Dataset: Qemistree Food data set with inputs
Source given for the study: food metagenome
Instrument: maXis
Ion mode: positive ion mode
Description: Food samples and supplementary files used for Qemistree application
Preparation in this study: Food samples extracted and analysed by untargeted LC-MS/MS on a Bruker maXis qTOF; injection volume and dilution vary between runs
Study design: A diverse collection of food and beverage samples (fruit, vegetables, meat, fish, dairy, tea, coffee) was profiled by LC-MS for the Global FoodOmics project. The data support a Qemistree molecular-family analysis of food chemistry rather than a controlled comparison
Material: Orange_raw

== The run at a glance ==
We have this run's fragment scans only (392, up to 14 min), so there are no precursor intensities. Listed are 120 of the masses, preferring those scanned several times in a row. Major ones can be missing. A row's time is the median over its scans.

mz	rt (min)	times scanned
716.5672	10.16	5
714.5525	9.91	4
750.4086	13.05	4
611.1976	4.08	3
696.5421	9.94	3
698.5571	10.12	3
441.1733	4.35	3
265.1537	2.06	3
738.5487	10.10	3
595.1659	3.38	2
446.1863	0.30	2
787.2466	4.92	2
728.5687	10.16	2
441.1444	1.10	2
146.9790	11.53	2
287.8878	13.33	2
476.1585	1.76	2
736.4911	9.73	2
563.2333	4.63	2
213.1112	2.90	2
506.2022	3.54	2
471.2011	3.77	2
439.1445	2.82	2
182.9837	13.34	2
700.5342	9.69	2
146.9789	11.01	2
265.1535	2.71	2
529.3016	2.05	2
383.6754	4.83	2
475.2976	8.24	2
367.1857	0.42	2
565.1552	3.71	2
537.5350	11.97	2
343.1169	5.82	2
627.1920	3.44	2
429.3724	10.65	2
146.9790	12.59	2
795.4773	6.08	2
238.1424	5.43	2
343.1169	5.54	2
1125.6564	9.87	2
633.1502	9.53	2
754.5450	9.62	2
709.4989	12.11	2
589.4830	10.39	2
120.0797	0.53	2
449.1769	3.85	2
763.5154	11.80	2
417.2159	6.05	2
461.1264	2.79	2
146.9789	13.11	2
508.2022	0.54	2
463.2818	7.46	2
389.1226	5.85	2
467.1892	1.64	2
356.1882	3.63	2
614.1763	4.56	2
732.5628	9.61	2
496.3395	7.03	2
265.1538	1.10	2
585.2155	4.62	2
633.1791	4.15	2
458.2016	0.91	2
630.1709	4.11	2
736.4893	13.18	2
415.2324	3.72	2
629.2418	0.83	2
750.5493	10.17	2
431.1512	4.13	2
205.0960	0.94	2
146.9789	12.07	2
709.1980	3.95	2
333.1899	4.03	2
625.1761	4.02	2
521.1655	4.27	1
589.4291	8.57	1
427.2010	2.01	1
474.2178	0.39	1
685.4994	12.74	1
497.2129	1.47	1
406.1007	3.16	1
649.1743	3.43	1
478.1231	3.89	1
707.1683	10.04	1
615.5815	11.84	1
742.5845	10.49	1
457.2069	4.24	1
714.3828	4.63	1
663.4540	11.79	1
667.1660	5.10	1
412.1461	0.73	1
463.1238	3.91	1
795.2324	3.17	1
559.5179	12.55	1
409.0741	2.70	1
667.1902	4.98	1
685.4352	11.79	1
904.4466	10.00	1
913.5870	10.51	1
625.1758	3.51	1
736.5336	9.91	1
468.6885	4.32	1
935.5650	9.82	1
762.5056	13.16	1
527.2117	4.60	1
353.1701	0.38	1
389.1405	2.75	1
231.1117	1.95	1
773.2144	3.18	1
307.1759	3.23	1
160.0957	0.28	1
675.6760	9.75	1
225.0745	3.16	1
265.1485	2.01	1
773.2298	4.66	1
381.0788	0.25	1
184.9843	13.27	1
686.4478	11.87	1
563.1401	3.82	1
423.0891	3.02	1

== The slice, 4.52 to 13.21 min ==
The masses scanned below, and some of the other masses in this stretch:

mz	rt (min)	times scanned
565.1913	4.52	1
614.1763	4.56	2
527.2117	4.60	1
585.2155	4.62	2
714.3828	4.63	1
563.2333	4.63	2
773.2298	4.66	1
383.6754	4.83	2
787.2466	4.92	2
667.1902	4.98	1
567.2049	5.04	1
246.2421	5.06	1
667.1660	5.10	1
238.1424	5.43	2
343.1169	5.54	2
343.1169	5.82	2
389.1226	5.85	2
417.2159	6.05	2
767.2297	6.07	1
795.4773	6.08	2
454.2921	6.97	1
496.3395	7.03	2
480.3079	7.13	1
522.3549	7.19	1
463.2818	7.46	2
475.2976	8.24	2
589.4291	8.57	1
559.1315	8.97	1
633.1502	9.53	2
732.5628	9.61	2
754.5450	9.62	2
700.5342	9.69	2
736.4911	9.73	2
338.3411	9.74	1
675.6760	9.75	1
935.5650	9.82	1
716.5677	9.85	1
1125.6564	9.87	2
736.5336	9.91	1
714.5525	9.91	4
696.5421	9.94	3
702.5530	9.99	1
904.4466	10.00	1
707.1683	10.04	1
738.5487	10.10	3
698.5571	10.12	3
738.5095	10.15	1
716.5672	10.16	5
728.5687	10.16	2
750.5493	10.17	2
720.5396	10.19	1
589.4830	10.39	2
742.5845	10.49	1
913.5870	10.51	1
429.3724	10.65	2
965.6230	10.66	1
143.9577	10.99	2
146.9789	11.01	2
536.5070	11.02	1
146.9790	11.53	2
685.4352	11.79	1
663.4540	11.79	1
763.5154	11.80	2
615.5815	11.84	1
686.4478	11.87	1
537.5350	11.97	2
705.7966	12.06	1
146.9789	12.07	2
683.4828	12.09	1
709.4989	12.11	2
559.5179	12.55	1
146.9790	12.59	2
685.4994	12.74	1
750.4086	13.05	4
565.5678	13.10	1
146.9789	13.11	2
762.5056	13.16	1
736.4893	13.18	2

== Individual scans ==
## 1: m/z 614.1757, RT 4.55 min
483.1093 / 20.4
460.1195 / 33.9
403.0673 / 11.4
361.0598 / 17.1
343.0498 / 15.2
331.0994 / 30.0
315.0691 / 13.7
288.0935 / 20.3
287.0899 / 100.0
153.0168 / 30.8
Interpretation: Tentative formulas, best first: C26H32NO16+ 0.09. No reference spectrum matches.

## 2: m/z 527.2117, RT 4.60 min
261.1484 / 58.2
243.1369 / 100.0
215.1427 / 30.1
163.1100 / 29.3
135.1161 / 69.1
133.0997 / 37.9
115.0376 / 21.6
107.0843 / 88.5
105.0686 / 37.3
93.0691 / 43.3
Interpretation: Tentative composition C25H35O12+. Confidence 0.70.
Assigned peaks: 261.1484 = C16H21O3+; 243.1369 = C16H19O2+; 215.1427 = C15H19O+; 163.1100 = C11H15O+; 135.1161 = C10H15+; 133.0997 = C10H13+; 115.0376 = C5H7O3+; 107.0843 = C8H11+; 105.0686 = C8H9+; 93.0691 = C7H9+

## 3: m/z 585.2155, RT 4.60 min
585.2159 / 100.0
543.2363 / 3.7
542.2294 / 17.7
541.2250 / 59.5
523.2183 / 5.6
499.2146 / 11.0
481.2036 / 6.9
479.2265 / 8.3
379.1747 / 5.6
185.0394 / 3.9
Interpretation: Likely formula C25H38O14 ([M+Na]+, ion C25H38NaO14+). Confidence 0.97.
Assigned peaks: 585.2159 = precursor; 541.2250 = C24H38NaO12+; 479.2265 = C23H36NaO9+; 379.1747 = C20H27O7+; 185.0394 = C6H10NaO5+

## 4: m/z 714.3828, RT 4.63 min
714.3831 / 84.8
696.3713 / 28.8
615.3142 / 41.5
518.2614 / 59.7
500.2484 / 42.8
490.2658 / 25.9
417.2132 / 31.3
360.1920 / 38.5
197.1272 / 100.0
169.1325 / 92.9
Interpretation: Likely formula C35H51N7O9 ([M+H]+, ion C35H52N7O9+). Confidence 0.98. Likely class: Carboxylic acids and derivatives.
Ranked candidates for C35H51N7O9 [M+H]+: CC(C)C1NC(=O)C2CCCN2C(=O)C(C(C)C)NC(=O)C2CCCN2C(=O)C(C(C)O)NC(=O)CNC(=O)C(Cc2ccc(O)cc2)NC1=O (in silico) 0.21; not listed 0.79
Assigned peaks: 714.3831 = precursor; 696.3713 = C35H50N7O8+; 615.3142 = C30H43N6O8+; 500.2484 = C25H34N5O6+; 197.1272 = C10H17N2O2+; 169.1325 = C9H17N2O+

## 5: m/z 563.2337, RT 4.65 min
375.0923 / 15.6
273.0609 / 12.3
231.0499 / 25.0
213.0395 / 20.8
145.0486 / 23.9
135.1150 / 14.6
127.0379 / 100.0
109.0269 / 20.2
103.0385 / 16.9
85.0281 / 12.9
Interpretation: Comes out with scan 3, and together they fit one molecule, C25H38O14, as [M+Na]+ there and [M+H]+ here. So this ion is probably C25H39O14+.
Assigned peaks: 375.0923 = C15H19O11+; 273.0609 = C11H13O8+; 231.0499 = C9H11O7+; 213.0395 = C9H9O6+; 145.0486 = C6H9O4+; 135.1150 = C10H15+; 127.0379 = C6H7O3+; 109.0269 = C6H5O2+; 103.0385 = C4H7O3+; 85.0281 = C4H5O2+

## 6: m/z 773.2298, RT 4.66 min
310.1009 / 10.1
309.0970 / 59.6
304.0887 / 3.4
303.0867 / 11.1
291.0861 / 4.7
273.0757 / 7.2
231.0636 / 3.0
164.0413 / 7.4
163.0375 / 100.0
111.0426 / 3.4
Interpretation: Tentatively COc1ccc(C2CC(=O)c3c(O)cc(OC4OC(COC5OC(C)C(O)C(O)C5O)C(O)C(OC(=O)C=Cc5ccc(O)c(O)c5)C4O)cc3O2)cc1O or a related isomer (C37H40O18, [M+H]+). Confidence 0.51.
Assigned peaks: 309.0970 = C15H17O7+; 303.0867 = C16H15O6+; 291.0861 = C15H15O6+; 273.0757 = C15H13O5+; 163.0375 = C9H7O3+

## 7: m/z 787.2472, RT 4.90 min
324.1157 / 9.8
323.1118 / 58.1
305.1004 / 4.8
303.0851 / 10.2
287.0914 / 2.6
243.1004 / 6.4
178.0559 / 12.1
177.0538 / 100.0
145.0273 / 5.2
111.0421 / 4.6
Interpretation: Composition C38H43O18+; not identified further. Confidence 0.98. Likely class: Flavonoids.
Assigned peaks: 323.1118 = C16H19O7+; 305.1004 = C16H17O6+; 303.0851 = C16H15O6+; 243.1004 = C15H15O3+; 177.0538 = C10H9O3+; 145.0273 = C9H5O2+; 111.0421 = C6H7O2+

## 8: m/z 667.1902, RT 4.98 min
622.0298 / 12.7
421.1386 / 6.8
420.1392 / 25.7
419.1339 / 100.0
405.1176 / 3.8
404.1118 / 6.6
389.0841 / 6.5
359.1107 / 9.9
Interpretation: Likely formula C30H34O17 ([M+H]+, ion C30H35O17+). Confidence 0.96. Likely class: Flavonoids.
Assigned peaks: 389.0841 = C19H17O9+; 359.1107 = C19H19O7+

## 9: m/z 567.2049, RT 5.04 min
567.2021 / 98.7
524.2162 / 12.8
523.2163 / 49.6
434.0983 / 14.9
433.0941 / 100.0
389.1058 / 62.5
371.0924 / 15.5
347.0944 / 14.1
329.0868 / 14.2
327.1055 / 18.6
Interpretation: Tentative formulas, best first: C25H36NaO13+ 0.22. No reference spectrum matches.

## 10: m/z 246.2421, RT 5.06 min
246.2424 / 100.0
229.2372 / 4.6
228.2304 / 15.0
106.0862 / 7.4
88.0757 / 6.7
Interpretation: Composition C14H32NO2+; not identified further. Confidence 0.99.
Assigned peaks: 246.2424 = precursor; 228.2304 = C14H30NO+; 106.0862 = C4H12NO2+; 88.0757 = C4H10NO+

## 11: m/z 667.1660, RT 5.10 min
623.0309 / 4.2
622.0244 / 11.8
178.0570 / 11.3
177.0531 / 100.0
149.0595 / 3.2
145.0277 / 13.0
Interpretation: Tentative composition C33H31O15+. Confidence 0.60.
Assigned peaks: 177.0531 = C10H9O3+; 145.0277 = C9H5O2+

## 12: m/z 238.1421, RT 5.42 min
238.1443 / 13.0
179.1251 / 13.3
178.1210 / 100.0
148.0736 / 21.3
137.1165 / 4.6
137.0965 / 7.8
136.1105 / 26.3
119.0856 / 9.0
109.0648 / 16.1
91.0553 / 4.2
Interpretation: Likely formula C13H19NO3 ([M+H]+, ion C13H20NO3+). Confidence 0.85.
Assigned peaks: 238.1443 = precursor; 178.1210 = C11H16NO+; 148.0736 = C9H10NO+; 137.0965 = C9H13O+; 136.1105 = C9H14N+; 119.0856 = C9H11+; 109.0648 = C7H9O+

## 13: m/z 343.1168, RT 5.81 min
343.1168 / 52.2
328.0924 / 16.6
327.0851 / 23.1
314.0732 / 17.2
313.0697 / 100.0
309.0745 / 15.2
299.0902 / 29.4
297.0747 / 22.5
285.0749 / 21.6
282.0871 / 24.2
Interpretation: C19H18O6, seen as [M+H]+. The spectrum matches Scutellarein tetramethyl ether, COc1ccc(-c2cc(=O)c3c(OC)c(OC)c(OC)cc3o2)cc1 (MSI level 2). (Phenylpropanoids and polyketides / Flavonoids).
Assigned peaks: 343.1168 = precursor; 327.0851 = C18H15O6+; 313.0697 = C17H13O6+; 309.0745 = C18H13O5+; 299.0902 = C17H15O5+; 297.0747 = C17H13O5+; 285.0749 = C16H13O5+

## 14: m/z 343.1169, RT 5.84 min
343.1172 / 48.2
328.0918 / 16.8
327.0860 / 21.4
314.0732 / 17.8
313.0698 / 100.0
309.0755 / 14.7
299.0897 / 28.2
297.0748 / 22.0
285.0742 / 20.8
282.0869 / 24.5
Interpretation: Neutral formula C19H18O6 ([M+H]+); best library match Scutellarein tetramethyl ether, SMILES COc1ccc(-c2cc(=O)c3c(OC)c(OC)c(OC)cc3o2)cc1. Regioisomers cannot be ruled out by MS2. Compound class: Flavonoids.
Assigned peaks: 343.1172 = precursor; 327.0860 = C18H15O6+; 313.0698 = C17H13O6+; 309.0755 = C18H13O5+; 299.0897 = C17H15O5+; 297.0748 = C17H13O5+; 285.0742 = C16H13O5+

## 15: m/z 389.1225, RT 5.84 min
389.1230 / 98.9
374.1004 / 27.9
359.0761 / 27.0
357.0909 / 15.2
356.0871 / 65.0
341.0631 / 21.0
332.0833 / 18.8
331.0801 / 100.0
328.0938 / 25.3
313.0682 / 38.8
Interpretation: [M+H]+ of C20H20O8. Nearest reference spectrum Artemetin, COc1ccc(-c2oc3cc(OC)c(OC)c(O)c3c(=O)c2OC)cc1OC; the fit is partial, so an isomer is as likely. (Phenylpropanoids and polyketides / Flavonoids).
Assigned peaks: 389.1230 = precursor; 359.0761 = C18H15O8+; 341.0631 = C18H13O7+; 331.0801 = C17H15O7+; 313.0682 = C17H13O6+

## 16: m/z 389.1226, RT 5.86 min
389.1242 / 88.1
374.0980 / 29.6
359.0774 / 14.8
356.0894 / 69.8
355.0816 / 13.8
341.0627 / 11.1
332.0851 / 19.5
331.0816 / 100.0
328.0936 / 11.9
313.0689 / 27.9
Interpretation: [M+H]+ of C20H20O8. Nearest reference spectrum Artemetin, O(C)c1ccc(-c2oc3cc(OC)c(OC)c(O)c3c(=O)c2OC)cc1OC; the fit is partial, so an isomer is as likely. Belongs to Flavonoids.
Assigned peaks: 389.1242 = precursor; 355.0816 = C19H15O7+; 341.0627 = C18H13O7+; 331.0816 = C17H15O7+; 313.0689 = C17H13O6+

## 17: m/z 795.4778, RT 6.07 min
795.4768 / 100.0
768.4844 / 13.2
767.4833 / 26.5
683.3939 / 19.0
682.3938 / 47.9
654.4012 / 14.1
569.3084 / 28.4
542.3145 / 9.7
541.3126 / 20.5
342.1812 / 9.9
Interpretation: Likely formula C41H62N8O8 ([M+H]+, ion C41H63N8O8+). Confidence 0.99. Likely class: Carboxylic acids and derivatives.
Ranked candidates for C41H62N8O8 [M+H]+: CC(C)CC1N=C(O)C(CC(C)C)N=C(O)C(CC(C)C)N=C(O)CN=C(O)CN=C(O)C(Cc2ccccc2)N=C(O)C2CCCN2C(=O)C2CCCN2C1=O 0.20; CCC(C)C1N=C(O)C(CC(C)C)N=C(O)C(CC(C)C)N=C(O)CN=C(O)CN=C(O)C(Cc2ccccc2)N=C(O)C2CCCN2C(=O)C2CCCN2C1=O (in silico) 0.05; CCC(C)C1N=C(O)C(CC(C)C)N=C(O)CN=C(O)CN=C(O)C(Cc2ccccc2)N=C(O)C2CCCN2C(=O)C2CCCN2C(=O)C(CC(C)C)N=C1O (in silico) 0.05; CCC(C)C1N=C(O)CN=C(O)CN=C(O)C(Cc2ccccc2)N=C(O)C2CCCN2C(=O)C2CCCN2C(=O)C(CC(C)C)N=C(O)C(CC(C)C)N=C1O (in silico) 0.03; not listed 0.67
Assigned peaks: 795.4768 = precursor; 767.4833 = C40H63N8O7+

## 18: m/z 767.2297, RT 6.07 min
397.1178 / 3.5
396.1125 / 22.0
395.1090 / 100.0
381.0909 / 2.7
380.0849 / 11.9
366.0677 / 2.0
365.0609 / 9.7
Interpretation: Composition C40H40NaO14+; not identified further. Confidence 1.00. Likely class: Flavonoids.

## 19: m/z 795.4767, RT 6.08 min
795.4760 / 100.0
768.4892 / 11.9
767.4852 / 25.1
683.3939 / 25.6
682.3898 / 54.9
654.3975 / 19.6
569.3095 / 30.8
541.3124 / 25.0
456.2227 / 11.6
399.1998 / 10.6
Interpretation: Likely formula C41H62N8O8 ([M+H]+, ion C41H63N8O8+). Confidence 0.99. Likely class: Carboxylic acids and derivatives.
Ranked candidates for C41H62N8O8 [M+H]+: CC(C)CC1N=C(O)C(CC(C)C)N=C(O)C(CC(C)C)N=C(O)CN=C(O)CN=C(O)C(Cc2ccccc2)N=C(O)C2CCCN2C(=O)C2CCCN2C1=O 0.20; CCC(C)C1N=C(O)C(CC(C)C)N=C(O)C(CC(C)C)N=C(O)CN=C(O)CN=C(O)C(Cc2ccccc2)N=C(O)C2CCCN2C(=O)C2CCCN2C1=O (in silico) 0.05; CCC(C)C1N=C(O)C(CC(C)C)N=C(O)CN=C(O)CN=C(O)C(Cc2ccccc2)N=C(O)C2CCCN2C(=O)C2CCCN2C(=O)C(CC(C)C)N=C1O (in silico) 0.05; CCC(C)C1N=C(O)CN=C(O)CN=C(O)C(Cc2ccccc2)N=C(O)C2CCCN2C(=O)C2CCCN2C(=O)C(CC(C)C)N=C(O)C(CC(C)C)N=C1O (in silico) 0.03; not listed 0.67

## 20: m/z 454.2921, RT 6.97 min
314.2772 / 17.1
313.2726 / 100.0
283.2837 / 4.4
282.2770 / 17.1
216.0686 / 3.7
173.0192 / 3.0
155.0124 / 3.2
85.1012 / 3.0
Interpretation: Level 3: LPE 16:0 | C21H44NO7P | [M+H]+.
Assigned peaks: 313.2726 = C19H37O3+; 282.2770 = C18H36NO+

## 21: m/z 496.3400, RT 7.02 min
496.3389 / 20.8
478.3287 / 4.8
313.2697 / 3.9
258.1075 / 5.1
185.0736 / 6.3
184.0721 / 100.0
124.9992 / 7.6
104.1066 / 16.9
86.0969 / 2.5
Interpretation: Lipid: LPC 16:0 (C24H50NO7P, [M+H]+).
Assigned peaks: 496.3389 = precursor; 478.3287 = C24H49NO6P+; 258.1075 = C8H21NO6P+; 184.0721 = C5H15NO4P+; 124.9992 = C2H6O4P+; 104.1066 = C5H14NO+

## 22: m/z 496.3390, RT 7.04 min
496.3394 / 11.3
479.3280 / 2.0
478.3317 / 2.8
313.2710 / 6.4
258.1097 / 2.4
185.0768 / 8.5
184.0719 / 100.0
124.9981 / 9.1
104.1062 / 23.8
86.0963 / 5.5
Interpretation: Fragments are those of a lysophosphatidylcholine. Mass fits LPC 16:0, C24H50NO7P, as [M+H]+.
Assigned peaks: 496.3394 = precursor; 313.2710 = C19H37O3+; 184.0719 = C5H15NO4P+; 124.9981 = C2H6O4P+; 104.1062 = C5H14NO+; 86.0963 = C5H12N+

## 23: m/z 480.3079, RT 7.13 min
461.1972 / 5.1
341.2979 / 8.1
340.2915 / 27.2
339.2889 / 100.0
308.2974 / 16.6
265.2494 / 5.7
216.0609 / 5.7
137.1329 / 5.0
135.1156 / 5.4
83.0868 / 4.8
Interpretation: Level 3: LPE 18:1 | C23H46NO7P | [M+H]+.
Assigned peaks: 339.2889 = C21H39O3+; 265.2494 = C18H33O+; 216.0609 = C5H15NO6P+; 137.1329 = C10H17+; 135.1156 = C10H15+

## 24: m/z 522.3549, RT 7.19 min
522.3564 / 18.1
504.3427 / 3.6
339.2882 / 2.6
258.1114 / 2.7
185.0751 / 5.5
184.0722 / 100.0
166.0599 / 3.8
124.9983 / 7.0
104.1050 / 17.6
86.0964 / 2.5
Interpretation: Lipid: LPC 18:1 (C26H52NO7P, [M+H]+). The chain is known only by its carbons and double bonds.
Assigned peaks: 522.3564 = precursor; 184.0722 = C5H15NO4P+; 124.9983 = C2H6O4P+; 104.1050 = C5H14NO+

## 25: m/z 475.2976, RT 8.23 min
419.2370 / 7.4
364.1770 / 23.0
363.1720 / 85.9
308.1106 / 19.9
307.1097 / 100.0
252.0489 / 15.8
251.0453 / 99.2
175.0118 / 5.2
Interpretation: Likely formula C28H43O4P ([M+H]+, ion C28H44O4P+). Confidence 0.90. Likely class: Organic phosphoric acids and derivatives.
Assigned peaks: 363.1720 = C20H28O4P+; 307.1097 = C16H20O4P+

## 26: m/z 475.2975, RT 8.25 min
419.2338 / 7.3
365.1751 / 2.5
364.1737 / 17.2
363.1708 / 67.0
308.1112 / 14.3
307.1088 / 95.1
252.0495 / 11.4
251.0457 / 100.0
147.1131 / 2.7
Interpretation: Likely formula C28H43O4P ([M+H]+, ion C28H44O4P+). Confidence 0.90. Likely class: Organic phosphoric acids and derivatives.
Assigned peaks: 419.2338 = C24H36O4P+; 363.1708 = C20H28O4P+; 307.1088 = C16H20O4P+

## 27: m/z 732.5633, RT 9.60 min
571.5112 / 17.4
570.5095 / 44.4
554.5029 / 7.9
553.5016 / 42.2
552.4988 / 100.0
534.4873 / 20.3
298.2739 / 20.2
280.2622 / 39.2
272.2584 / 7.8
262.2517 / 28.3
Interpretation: Likely formula C40H77NO10 ([M+H]+, ion C40H78NO10+). Confidence 0.99. Likely class: Sphingolipids.
Assigned peaks: 570.5095 = C34H68NO5+; 552.4988 = C34H66NO4+; 534.4873 = C34H64NO3+; 298.2739 = C18H36NO2+; 280.2622 = C18H34NO+; 272.2584 = C16H34NO2+; 262.2517 = C18H32N+

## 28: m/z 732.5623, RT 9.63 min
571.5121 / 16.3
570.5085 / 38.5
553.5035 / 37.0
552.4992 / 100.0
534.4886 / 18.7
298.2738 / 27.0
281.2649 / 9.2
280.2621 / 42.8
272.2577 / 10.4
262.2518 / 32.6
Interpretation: Likely formula C40H77NO10 ([M+H]+, ion C40H78NO10+). Confidence 0.99. Likely class: Sphingolipids.
Assigned peaks: 570.5085 = C34H68NO5+; 552.4992 = C34H66NO4+; 534.4886 = C34H64NO3+; 298.2738 = C18H36NO2+; 280.2621 = C18H34NO+; 272.2577 = C16H34NO2+; 262.2518 = C18H32N+

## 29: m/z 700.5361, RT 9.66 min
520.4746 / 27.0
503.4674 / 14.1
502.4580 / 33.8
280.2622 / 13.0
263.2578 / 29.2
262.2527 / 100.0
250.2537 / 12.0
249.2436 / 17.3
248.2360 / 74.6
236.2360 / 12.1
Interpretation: Lipid HexCer 33:2;O3 (C39H73NO9, [M+H]+); chains and positions are not fixed. Confidence 0.95.
Assigned peaks: 502.4580 = C33H60NO2+; 280.2622 = C18H34NO+; 262.2527 = C18H32N+; 248.2360 = C17H30N+; 236.2360 = C16H30N+

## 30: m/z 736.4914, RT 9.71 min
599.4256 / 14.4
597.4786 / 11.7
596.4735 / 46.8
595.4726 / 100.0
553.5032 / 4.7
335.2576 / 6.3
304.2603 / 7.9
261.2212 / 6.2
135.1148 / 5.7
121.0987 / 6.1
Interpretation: Lipid: PE 36:6 (C41H70NO8P, [M+H]+).
Assigned peaks: 595.4726 = C39H63O4+; 335.2576 = C21H35O3+; 304.2603 = C20H34NO+; 261.2212 = C18H29O+; 135.1148 = C10H15+

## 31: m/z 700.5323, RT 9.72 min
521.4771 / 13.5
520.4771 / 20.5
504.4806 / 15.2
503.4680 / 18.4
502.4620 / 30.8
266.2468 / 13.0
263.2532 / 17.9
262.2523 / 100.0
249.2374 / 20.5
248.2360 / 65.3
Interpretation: Lipid HexCer 33:2;O3 (C39H73NO9, [M+H]+); chains and positions are not fixed. Confidence 0.95.
Assigned peaks: 502.4620 = C33H60NO2+; 266.2468 = C17H32NO+; 262.2523 = C18H32N+; 248.2360 = C17H30N+

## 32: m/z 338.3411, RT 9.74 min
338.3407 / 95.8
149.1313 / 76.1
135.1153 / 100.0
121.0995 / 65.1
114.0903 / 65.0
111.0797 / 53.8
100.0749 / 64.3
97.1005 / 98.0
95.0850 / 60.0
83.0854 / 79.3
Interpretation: Composition C22H44NO+; not identified further. Confidence 1.00. Likely class: Fatty Acyls.
Assigned peaks: 338.3407 = precursor; 149.1313 = C11H17+; 135.1153 = C10H15+; 121.0995 = C9H13+; 114.0903 = C6H12NO+; 111.0797 = C7H11O+; 100.0749 = C5H10NO+; 97.1005 = C7H13+; 95.0850 = C7H11+; 83.0854 = C6H11+

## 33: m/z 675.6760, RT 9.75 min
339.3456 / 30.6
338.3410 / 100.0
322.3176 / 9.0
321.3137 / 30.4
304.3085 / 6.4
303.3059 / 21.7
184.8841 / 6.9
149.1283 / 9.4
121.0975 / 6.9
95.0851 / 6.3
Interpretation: Composition C44H87N2O2+; not identified further. Confidence 0.99. Likely class: Fatty Acyls.
Assigned peaks: 338.3410 = C22H44NO+; 321.3137 = C22H41O+; 149.1283 = C6H17N2O2+; 121.0975 = C4H13N2O2+; 95.0851 = C7H11+

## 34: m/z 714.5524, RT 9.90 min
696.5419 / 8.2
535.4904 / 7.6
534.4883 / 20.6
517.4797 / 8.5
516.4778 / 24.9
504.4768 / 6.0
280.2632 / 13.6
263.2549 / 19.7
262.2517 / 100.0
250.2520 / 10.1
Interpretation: Tentatively the lipid HexCer 34:2;O3 (C40H75NO9, [M+H]+). Confidence 0.53.
Assigned peaks: 696.5419 = C40H74NO8+; 534.4883 = C34H64NO3+; 516.4778 = C34H62NO2+; 504.4768 = C33H62NO2+; 280.2632 = C18H34NO+; 262.2517 = C18H32N+; 250.2520 = C17H32N+

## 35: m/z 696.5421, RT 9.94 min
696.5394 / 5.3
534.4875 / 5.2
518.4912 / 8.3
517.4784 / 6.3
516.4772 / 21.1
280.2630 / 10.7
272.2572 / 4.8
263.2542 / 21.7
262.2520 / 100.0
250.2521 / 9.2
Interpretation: Comes out with scan 34, and the two masses fit one molecule, C40H75NO9, as [M+H]+ there and [M+H-H2O]+ here. So this ion is probably C40H74NO8+.
Assigned peaks: 696.5394 = precursor; 534.4875 = C34H64NO3+; 518.4912 = C34H64NO2+; 516.4772 = C34H62NO2+; 280.2630 = C18H34NO+; 272.2572 = C16H34NO2+; 262.2520 = C18H32N+; 250.2521 = C17H32N+

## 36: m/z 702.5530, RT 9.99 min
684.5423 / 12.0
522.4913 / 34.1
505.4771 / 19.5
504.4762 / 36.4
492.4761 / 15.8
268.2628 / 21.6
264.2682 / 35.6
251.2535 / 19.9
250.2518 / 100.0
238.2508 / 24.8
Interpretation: Likely formula C39H75NO9 ([M+H]+, ion C39H76NO9+). Confidence 0.96.
Assigned peaks: 684.5423 = C39H74NO8+; 505.4771 = C37H61+; 504.4762 = C33H62NO2+; 492.4761 = C32H62NO2+; 268.2628 = C17H34NO+; 264.2682 = C18H34N+; 250.2518 = C17H32N+; 238.2508 = C16H32N+

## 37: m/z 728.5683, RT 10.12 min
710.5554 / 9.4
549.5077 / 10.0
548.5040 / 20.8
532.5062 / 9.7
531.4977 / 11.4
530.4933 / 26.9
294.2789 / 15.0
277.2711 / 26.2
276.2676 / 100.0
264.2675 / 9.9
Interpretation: Likely formula C41H77NO9 ([M+H]+, ion C41H78NO9+). Confidence 0.92. Likely class: Sphingolipids. A better scan would help confirm this.
Assigned peaks: 710.5554 = C41H76NO8+; 548.5040 = C35H66NO3+; 532.5062 = C35H66NO2+; 530.4933 = C35H64NO2+; 294.2789 = C19H36NO+; 276.2676 = C19H34N+; 264.2675 = C18H34N+

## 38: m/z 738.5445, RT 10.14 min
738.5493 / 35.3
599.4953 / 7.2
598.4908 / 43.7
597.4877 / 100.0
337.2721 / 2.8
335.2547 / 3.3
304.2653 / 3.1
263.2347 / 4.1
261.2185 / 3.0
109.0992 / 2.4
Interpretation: Tentative formulas, best first: C40H77NNaO9+ 0.08. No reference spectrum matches.

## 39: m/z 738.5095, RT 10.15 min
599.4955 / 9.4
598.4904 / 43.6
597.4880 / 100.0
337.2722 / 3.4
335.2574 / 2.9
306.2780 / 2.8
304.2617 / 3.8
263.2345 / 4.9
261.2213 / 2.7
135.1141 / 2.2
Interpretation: [M+H]+ of PE 36:5, C41H72NO8P (rule-based lipid annotation).
Assigned peaks: 597.4880 = C39H65O4+; 263.2345 = C18H31O+

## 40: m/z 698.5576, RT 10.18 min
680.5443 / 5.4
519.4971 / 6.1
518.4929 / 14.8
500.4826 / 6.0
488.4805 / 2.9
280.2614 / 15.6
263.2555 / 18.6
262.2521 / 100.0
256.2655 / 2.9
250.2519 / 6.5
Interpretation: Likely formula C40H75NO8 ([M+H]+, ion C40H76NO8+). Confidence 0.99. Likely class: Sphingolipids.
Assigned peaks: 680.5443 = C40H74NO7+; 518.4929 = C34H64NO2+; 500.4826 = C34H62NO+; 280.2614 = C18H34NO+; 262.2521 = C18H32N+; 250.2519 = C17H32N+

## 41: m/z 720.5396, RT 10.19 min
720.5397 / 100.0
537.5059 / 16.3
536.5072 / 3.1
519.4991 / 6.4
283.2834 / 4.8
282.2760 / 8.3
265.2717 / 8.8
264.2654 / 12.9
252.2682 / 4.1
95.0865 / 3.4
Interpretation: Appears at about the same time as scan 40, and the two masses fit one molecule, C40H75NO8, as [M+H]+ there and [M+Na]+ here. Lipid HexCer 34:2;O2 (C40H75NO8, [M+Na]+); chains and positions are not fixed. This ion alone may not settle the call. Confidence 0.93.
Assigned peaks: 720.5397 = precursor; 282.2760 = C18H36NO+; 252.2682 = C17H34N+

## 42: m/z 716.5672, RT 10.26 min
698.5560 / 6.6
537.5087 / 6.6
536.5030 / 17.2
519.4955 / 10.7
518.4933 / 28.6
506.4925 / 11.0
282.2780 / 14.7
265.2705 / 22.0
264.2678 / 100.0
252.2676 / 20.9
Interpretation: Likely formula C40H77NO9 ([M+H]+, ion C40H78NO9+). Confidence 1.00. Likely class: Sphingolipids.
Assigned peaks: 698.5560 = C40H76NO8+; 536.5030 = C34H66NO3+; 518.4933 = C34H64NO2+; 506.4925 = C33H64NO2+; 282.2780 = C18H36NO+; 264.2678 = C18H34N+; 252.2676 = C17H34N+

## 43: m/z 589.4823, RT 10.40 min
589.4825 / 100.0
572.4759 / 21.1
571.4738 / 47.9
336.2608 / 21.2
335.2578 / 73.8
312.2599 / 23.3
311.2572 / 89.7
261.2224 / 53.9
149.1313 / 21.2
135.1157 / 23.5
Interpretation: Likely formula C37H64O5 ([M+H]+, ion C37H65O5+). Confidence 0.98. Likely class: Glycerolipids.
Assigned peaks: 589.4825 = precursor; 335.2578 = C21H35O3+; 311.2572 = C19H35O3+; 149.1313 = C11H17+; 135.1157 = C10H15+

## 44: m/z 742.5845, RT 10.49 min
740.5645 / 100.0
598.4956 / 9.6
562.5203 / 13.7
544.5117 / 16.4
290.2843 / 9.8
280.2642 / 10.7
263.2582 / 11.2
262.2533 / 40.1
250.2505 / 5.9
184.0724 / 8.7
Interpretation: Composition C42H80NO9+; not identified further.

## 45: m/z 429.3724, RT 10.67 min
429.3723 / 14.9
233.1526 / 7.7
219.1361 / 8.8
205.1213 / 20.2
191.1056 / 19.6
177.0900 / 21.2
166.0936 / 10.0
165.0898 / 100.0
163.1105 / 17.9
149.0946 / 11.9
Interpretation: Composition C29H49O2+; not identified further. Confidence 0.99. Likely class: Prenol lipids.
Ranked candidates: Cc1c(C)c2c(c(C)c1O)C=CC(C)(CCCC(C)CCCC(C)CCCC(C)C)O2 as [M+H]+ 0.12; Tocopherylquinone, CC1=C(C)C(=O)C(CCC(C)(O)CCCC(C)CCCC(C)CCCC(C)C)=C(C)C1=O as [M+H-H2O]+ 0.09; Cc1c(C)c2c(c(C)c1O)CCC(C)(CCCC(C)CCCC(C)CCCC(C)(C)O)O2 as [M+H-H2O]+ 0.04; 13-hydroxy-alpha-tocopherol, Cc1c(C)c2c(c(C)c1O)CCC(C)(CCCC(C)CCCC(C)CCCC(C)CO)O2 as [M+H-H2O]+ 0.03; not listed 0.72
Assigned peaks: 429.3723 = precursor; 233.1526 = C15H21O2+; 219.1361 = C14H19O2+; 205.1213 = C13H17O2+; 191.1056 = C12H15O2+; 177.0900 = C11H13O2+; 165.0898 = C10H13O2+; 163.1105 = C11H15O+; 149.0946 = C10H13O+

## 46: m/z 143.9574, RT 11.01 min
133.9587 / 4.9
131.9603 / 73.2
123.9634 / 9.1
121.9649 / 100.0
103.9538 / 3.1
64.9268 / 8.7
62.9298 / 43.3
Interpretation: Reads as inorganic or metal-containing ion. Confidence 0.80.

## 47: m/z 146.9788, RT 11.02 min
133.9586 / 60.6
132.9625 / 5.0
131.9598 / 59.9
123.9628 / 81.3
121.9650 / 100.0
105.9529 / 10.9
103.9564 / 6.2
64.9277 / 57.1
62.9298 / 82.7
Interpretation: Reads as inorganic or metal-containing ion. Confidence 0.80.

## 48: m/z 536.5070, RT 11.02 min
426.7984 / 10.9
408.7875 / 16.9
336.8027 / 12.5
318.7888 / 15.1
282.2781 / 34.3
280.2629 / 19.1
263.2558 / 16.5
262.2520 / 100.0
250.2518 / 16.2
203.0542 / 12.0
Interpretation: Likely formula C34H65NO3 ([M+H]+, ion C34H66NO3+). A better scan would help confirm this. Confidence 0.79.
Assigned peaks: 282.2781 = C18H36NO+; 280.2629 = C18H34NO+; 262.2520 = C18H32N+; 250.2518 = C17H32N+

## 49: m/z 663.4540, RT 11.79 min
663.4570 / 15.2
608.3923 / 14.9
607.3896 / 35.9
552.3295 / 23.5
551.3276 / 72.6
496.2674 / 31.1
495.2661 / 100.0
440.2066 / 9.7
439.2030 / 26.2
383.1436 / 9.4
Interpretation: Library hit: Tris(2,4-di-tert-butylphenyl)phosphate; C42H63O4P; [M+H]+; c1(OP(=O)(Oc2ccc(C(C)(C)C)cc2C(C)(C)C)Oc2ccc(C(C)(C)C)cc2C(C)(C)C)ccc(C(C)(C)C)cc1C(C)(C)C. (Organic phosphoric acids and derivatives).
Assigned peaks: 607.3896 = C38H56O4P+; 551.3276 = C34H48O4P+; 495.2661 = C30H40O4P+; 439.2030 = C26H32O4P+

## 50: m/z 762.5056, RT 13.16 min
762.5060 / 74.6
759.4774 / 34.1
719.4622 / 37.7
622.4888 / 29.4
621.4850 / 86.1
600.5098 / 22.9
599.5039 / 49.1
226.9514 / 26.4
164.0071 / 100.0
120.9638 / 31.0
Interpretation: Composition C41H74NNaO8P+; not identified further. Confidence 0.95. Likely class: Glycerophospholipids.
Assigned peaks: 762.5060 = precursor; 719.4622 = C39H69NaO8P+; 599.5039 = C39H67O4+; 164.0071 = C2H8NNaO4P+

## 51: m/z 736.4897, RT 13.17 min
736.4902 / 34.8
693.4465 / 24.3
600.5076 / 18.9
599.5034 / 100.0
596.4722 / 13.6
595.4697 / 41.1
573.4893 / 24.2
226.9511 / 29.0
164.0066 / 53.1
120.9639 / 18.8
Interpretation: Likely formula C39H72NO8P ([M+Na]+, ion C39H72NNaO8P+). Confidence 0.95. Likely class: Glycerophospholipids.
Assigned peaks: 736.4902 = precursor; 693.4465 = C37H67NaO8P+; 573.4893 = C37H65O4+; 164.0066 = C2H8NNaO4P+

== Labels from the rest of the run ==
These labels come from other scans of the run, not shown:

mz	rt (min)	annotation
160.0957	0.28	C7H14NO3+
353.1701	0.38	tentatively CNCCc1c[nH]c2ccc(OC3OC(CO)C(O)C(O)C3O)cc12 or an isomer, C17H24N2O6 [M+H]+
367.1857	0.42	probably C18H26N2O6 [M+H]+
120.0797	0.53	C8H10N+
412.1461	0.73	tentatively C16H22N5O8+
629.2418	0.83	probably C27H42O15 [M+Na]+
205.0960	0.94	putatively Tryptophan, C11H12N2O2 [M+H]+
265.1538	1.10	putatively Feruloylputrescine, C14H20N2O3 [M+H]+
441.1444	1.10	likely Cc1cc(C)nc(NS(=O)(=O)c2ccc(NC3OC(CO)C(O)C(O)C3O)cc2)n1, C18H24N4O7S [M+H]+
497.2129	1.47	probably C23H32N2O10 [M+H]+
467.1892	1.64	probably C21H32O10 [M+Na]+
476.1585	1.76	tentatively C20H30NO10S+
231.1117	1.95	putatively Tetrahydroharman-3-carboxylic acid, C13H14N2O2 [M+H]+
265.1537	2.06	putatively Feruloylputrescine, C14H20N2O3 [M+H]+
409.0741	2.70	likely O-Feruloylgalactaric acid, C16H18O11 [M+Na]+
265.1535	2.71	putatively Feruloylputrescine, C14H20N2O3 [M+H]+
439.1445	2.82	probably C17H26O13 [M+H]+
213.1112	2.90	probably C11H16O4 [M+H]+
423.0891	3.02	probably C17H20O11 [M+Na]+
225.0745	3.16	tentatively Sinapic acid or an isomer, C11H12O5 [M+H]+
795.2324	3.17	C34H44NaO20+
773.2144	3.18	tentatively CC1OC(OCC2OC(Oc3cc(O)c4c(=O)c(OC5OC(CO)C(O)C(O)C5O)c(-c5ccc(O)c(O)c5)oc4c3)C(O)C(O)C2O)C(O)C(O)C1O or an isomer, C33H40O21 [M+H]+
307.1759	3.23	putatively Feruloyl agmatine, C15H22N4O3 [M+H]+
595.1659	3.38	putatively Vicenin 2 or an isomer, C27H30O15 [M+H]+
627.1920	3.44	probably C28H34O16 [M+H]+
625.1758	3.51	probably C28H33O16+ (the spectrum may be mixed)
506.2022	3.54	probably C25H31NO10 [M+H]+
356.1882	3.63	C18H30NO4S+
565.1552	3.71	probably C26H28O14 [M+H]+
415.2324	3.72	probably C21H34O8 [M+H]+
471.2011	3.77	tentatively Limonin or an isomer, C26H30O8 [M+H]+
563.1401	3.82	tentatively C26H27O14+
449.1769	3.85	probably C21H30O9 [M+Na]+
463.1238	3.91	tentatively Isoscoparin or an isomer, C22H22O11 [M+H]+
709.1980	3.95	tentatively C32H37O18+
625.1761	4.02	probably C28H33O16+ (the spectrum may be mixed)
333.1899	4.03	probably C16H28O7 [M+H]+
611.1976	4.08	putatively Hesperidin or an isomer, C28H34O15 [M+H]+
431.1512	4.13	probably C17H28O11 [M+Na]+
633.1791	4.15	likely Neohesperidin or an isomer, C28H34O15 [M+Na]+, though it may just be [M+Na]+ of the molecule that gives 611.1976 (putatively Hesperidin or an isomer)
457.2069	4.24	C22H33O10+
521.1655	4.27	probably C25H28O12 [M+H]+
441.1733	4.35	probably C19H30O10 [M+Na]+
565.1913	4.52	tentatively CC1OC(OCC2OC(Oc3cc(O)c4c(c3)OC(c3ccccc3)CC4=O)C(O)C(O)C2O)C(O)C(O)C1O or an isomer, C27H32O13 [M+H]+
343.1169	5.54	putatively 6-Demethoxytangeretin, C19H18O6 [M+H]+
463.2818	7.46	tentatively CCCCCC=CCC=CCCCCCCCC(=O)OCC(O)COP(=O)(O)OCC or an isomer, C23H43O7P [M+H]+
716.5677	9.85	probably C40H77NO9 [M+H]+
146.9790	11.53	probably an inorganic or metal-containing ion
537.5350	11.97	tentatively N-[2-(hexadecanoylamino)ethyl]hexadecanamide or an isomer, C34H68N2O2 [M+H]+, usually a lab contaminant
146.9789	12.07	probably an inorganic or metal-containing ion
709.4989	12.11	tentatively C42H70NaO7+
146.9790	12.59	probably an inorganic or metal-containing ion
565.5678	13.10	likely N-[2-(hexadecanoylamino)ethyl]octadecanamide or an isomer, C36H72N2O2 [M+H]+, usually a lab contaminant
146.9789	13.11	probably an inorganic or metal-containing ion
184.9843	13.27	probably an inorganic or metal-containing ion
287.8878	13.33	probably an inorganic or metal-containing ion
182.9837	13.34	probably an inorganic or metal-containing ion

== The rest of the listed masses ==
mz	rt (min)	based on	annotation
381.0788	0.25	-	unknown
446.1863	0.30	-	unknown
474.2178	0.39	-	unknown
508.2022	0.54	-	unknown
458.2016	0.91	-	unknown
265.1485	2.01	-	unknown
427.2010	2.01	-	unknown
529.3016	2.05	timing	probably [2M+H]+ of the molecule that gives 265.1537 (putatively Feruloylputrescine)
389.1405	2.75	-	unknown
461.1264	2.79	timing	probably [M+Na]+ of the molecule that gives 439.1445 (C17H26O13)
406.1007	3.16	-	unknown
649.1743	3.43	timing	probably [M+Na]+ of the molecule that gives 627.1920 (C28H34O16)
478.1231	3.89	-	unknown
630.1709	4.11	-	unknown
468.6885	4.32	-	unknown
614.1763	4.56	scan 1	unknown
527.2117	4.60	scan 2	tentatively C25H35O12+
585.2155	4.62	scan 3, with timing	probably [M+Na]+ of the molecule that gives 563.2333 (C25H38O14)
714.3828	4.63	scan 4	probably C35H51N7O9 [M+H]+
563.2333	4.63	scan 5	probably C25H38O14 [M+H]+
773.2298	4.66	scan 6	tentatively COc1ccc(C2CC(=O)c3c(O)cc(OC4OC(COC5OC(C)C(O)C(O)C5O)C(O)C(OC(=O)C=Cc5ccc(O)c(O)c5)C4O)cc3O2)cc1O or an isomer, C37H40O18 [M+H]+
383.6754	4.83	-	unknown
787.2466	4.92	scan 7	C38H43O18+
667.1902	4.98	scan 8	probably C30H34O17 [M+H]+
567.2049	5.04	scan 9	unknown
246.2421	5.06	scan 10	C14H32NO2+
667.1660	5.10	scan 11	tentatively C33H31O15+
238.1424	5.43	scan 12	probably C13H19NO3 [M+H]+
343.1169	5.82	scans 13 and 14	putatively Scutellarein tetramethyl ether, C19H18O6 [M+H]+
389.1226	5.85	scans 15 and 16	tentatively Artemetin or an isomer, C20H20O8 [M+H]+
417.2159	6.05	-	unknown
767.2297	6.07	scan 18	C40H40NaO14+
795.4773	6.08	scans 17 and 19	probably C41H62N8O8 [M+H]+
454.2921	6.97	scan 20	LPE 16:0, C21H44NO7P [M+H]+
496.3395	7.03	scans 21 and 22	LPC 16:0, C24H50NO7P [M+H]+
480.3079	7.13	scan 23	LPE 18:1, C23H46NO7P [M+H]+
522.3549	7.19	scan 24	LPC 18:1, C26H52NO7P [M+H]+
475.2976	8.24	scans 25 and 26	probably C28H43O4P [M+H]+
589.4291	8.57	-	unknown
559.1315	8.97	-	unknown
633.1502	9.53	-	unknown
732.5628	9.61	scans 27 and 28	probably C40H77NO10 [M+H]+
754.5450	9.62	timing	probably [M+Na]+ of the molecule that gives 732.5628 (C40H77NO10)
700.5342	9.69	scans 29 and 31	HexCer 33:2;O3, C39H73NO9 [M+H]+
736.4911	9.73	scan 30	PE 36:6, C41H70NO8P [M+H]+
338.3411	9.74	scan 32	C22H44NO+
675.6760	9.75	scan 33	C44H87N2O2+
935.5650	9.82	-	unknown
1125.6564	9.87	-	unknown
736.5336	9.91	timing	probably [M+Na]+ of the molecule that gives 714.5525 (tentatively HexCer 34:2;O3)
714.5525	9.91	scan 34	tentatively HexCer 34:2;O3, C40H75NO9 [M+H]+
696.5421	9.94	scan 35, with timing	probably [M+H-H2O]+ of the molecule that gives 714.5525 (tentatively HexCer 34:2;O3)
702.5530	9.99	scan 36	probably C39H75NO9 [M+H]+
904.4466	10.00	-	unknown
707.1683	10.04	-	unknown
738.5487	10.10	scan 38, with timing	probably [M+Na]+ of the molecule that gives 716.5672 (C40H77NO9)
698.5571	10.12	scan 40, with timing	probably [M+H]+ of the molecule that gives 720.5396 (likely HexCer 34:2;O2)
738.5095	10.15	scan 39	PE 36:5, C41H72NO8P [M+H]+
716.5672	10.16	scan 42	probably C40H77NO9 [M+H]+
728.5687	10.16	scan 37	probably C41H77NO9 [M+H]+
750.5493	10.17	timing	probably [M+Na]+ of the molecule that gives 728.5687 (C41H77NO9)
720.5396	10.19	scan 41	likely HexCer 34:2;O2, C40H75NO8 [M+Na]+
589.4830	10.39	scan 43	probably C37H64O5 [M+H]+
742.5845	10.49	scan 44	probably C42H80NO9+
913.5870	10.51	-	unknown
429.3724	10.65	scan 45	C29H49O2+
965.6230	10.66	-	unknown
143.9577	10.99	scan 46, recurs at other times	probably an inorganic or metal-containing ion (perhaps background, or a peak's tail)
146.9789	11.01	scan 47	probably an inorganic or metal-containing ion
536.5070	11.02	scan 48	probably C34H65NO3 [M+H]+
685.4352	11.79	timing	probably [M+Na]+ of the molecule that gives 663.4540 (putatively Tris(2,4-di-tert-butylphenyl)phosphate), usually a lab contaminant
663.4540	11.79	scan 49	putatively Tris(2,4-di-tert-butylphenyl)phosphate, C42H63O4P [M+H]+, usually a lab contaminant
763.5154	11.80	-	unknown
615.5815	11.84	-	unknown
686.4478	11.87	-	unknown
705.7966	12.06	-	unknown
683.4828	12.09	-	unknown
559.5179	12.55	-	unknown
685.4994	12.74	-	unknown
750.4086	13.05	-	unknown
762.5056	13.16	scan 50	C41H74NNaO8P+
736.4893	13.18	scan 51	probably C39H72NO8P [M+Na]+

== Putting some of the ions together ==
- At 2.06 min, 2 masses probably come from one molecule, putatively Feruloylputrescine (C14H20N2O3): 265.1537 [M+H]+ and 529.3016 [2M+H]+.
- At 2.82 min, 2 masses probably come from one molecule, C17H26O13: 439.1445 [M+H]+ and 461.1264 [M+Na]+.
- At 3.44 min, 2 masses probably come from one molecule, C28H34O16: 627.1920 [M+H]+ and 649.1743 [M+Na]+.
- At 4.63 min, 2 masses probably come from one molecule, C25H38O14: 563.2333 [M+H]+ and 585.2155 [M+Na]+.
- At 9.61 min, 2 masses probably come from one molecule, C40H77NO10: 732.5628 [M+H]+ and 754.5450 [M+Na]+.
- At 9.91 min, 3 masses probably come from one molecule, tentatively HexCer 34:2;O3 (C40H75NO9): 714.5525 [M+H]+, 736.5336 [M+Na]+ and 696.5421 [M+H-H2O]+.
- At 10.16 min, 2 masses probably come from one molecule, C40H77NO9: 716.5672 [M+H]+ and 738.5487 [M+Na]+.
- At 10.16 min, 2 masses probably come from one molecule, C41H77NO9: 728.5687 [M+H]+ and 750.5493 [M+Na]+.
- At 10.19 min, 2 masses probably come from one molecule, likely HexCer 34:2;O2 (C40H75NO8): 720.5396 [M+Na]+ and 698.5571 [M+H]+.
- At 11.79 min, 2 masses probably come from one molecule, putatively Tris(2,4-di-tert-butylphenyl)phosphate (C42H63O4P), usually a lab contaminant: 663.4540 [M+H]+ and 685.4352 [M+Na]+.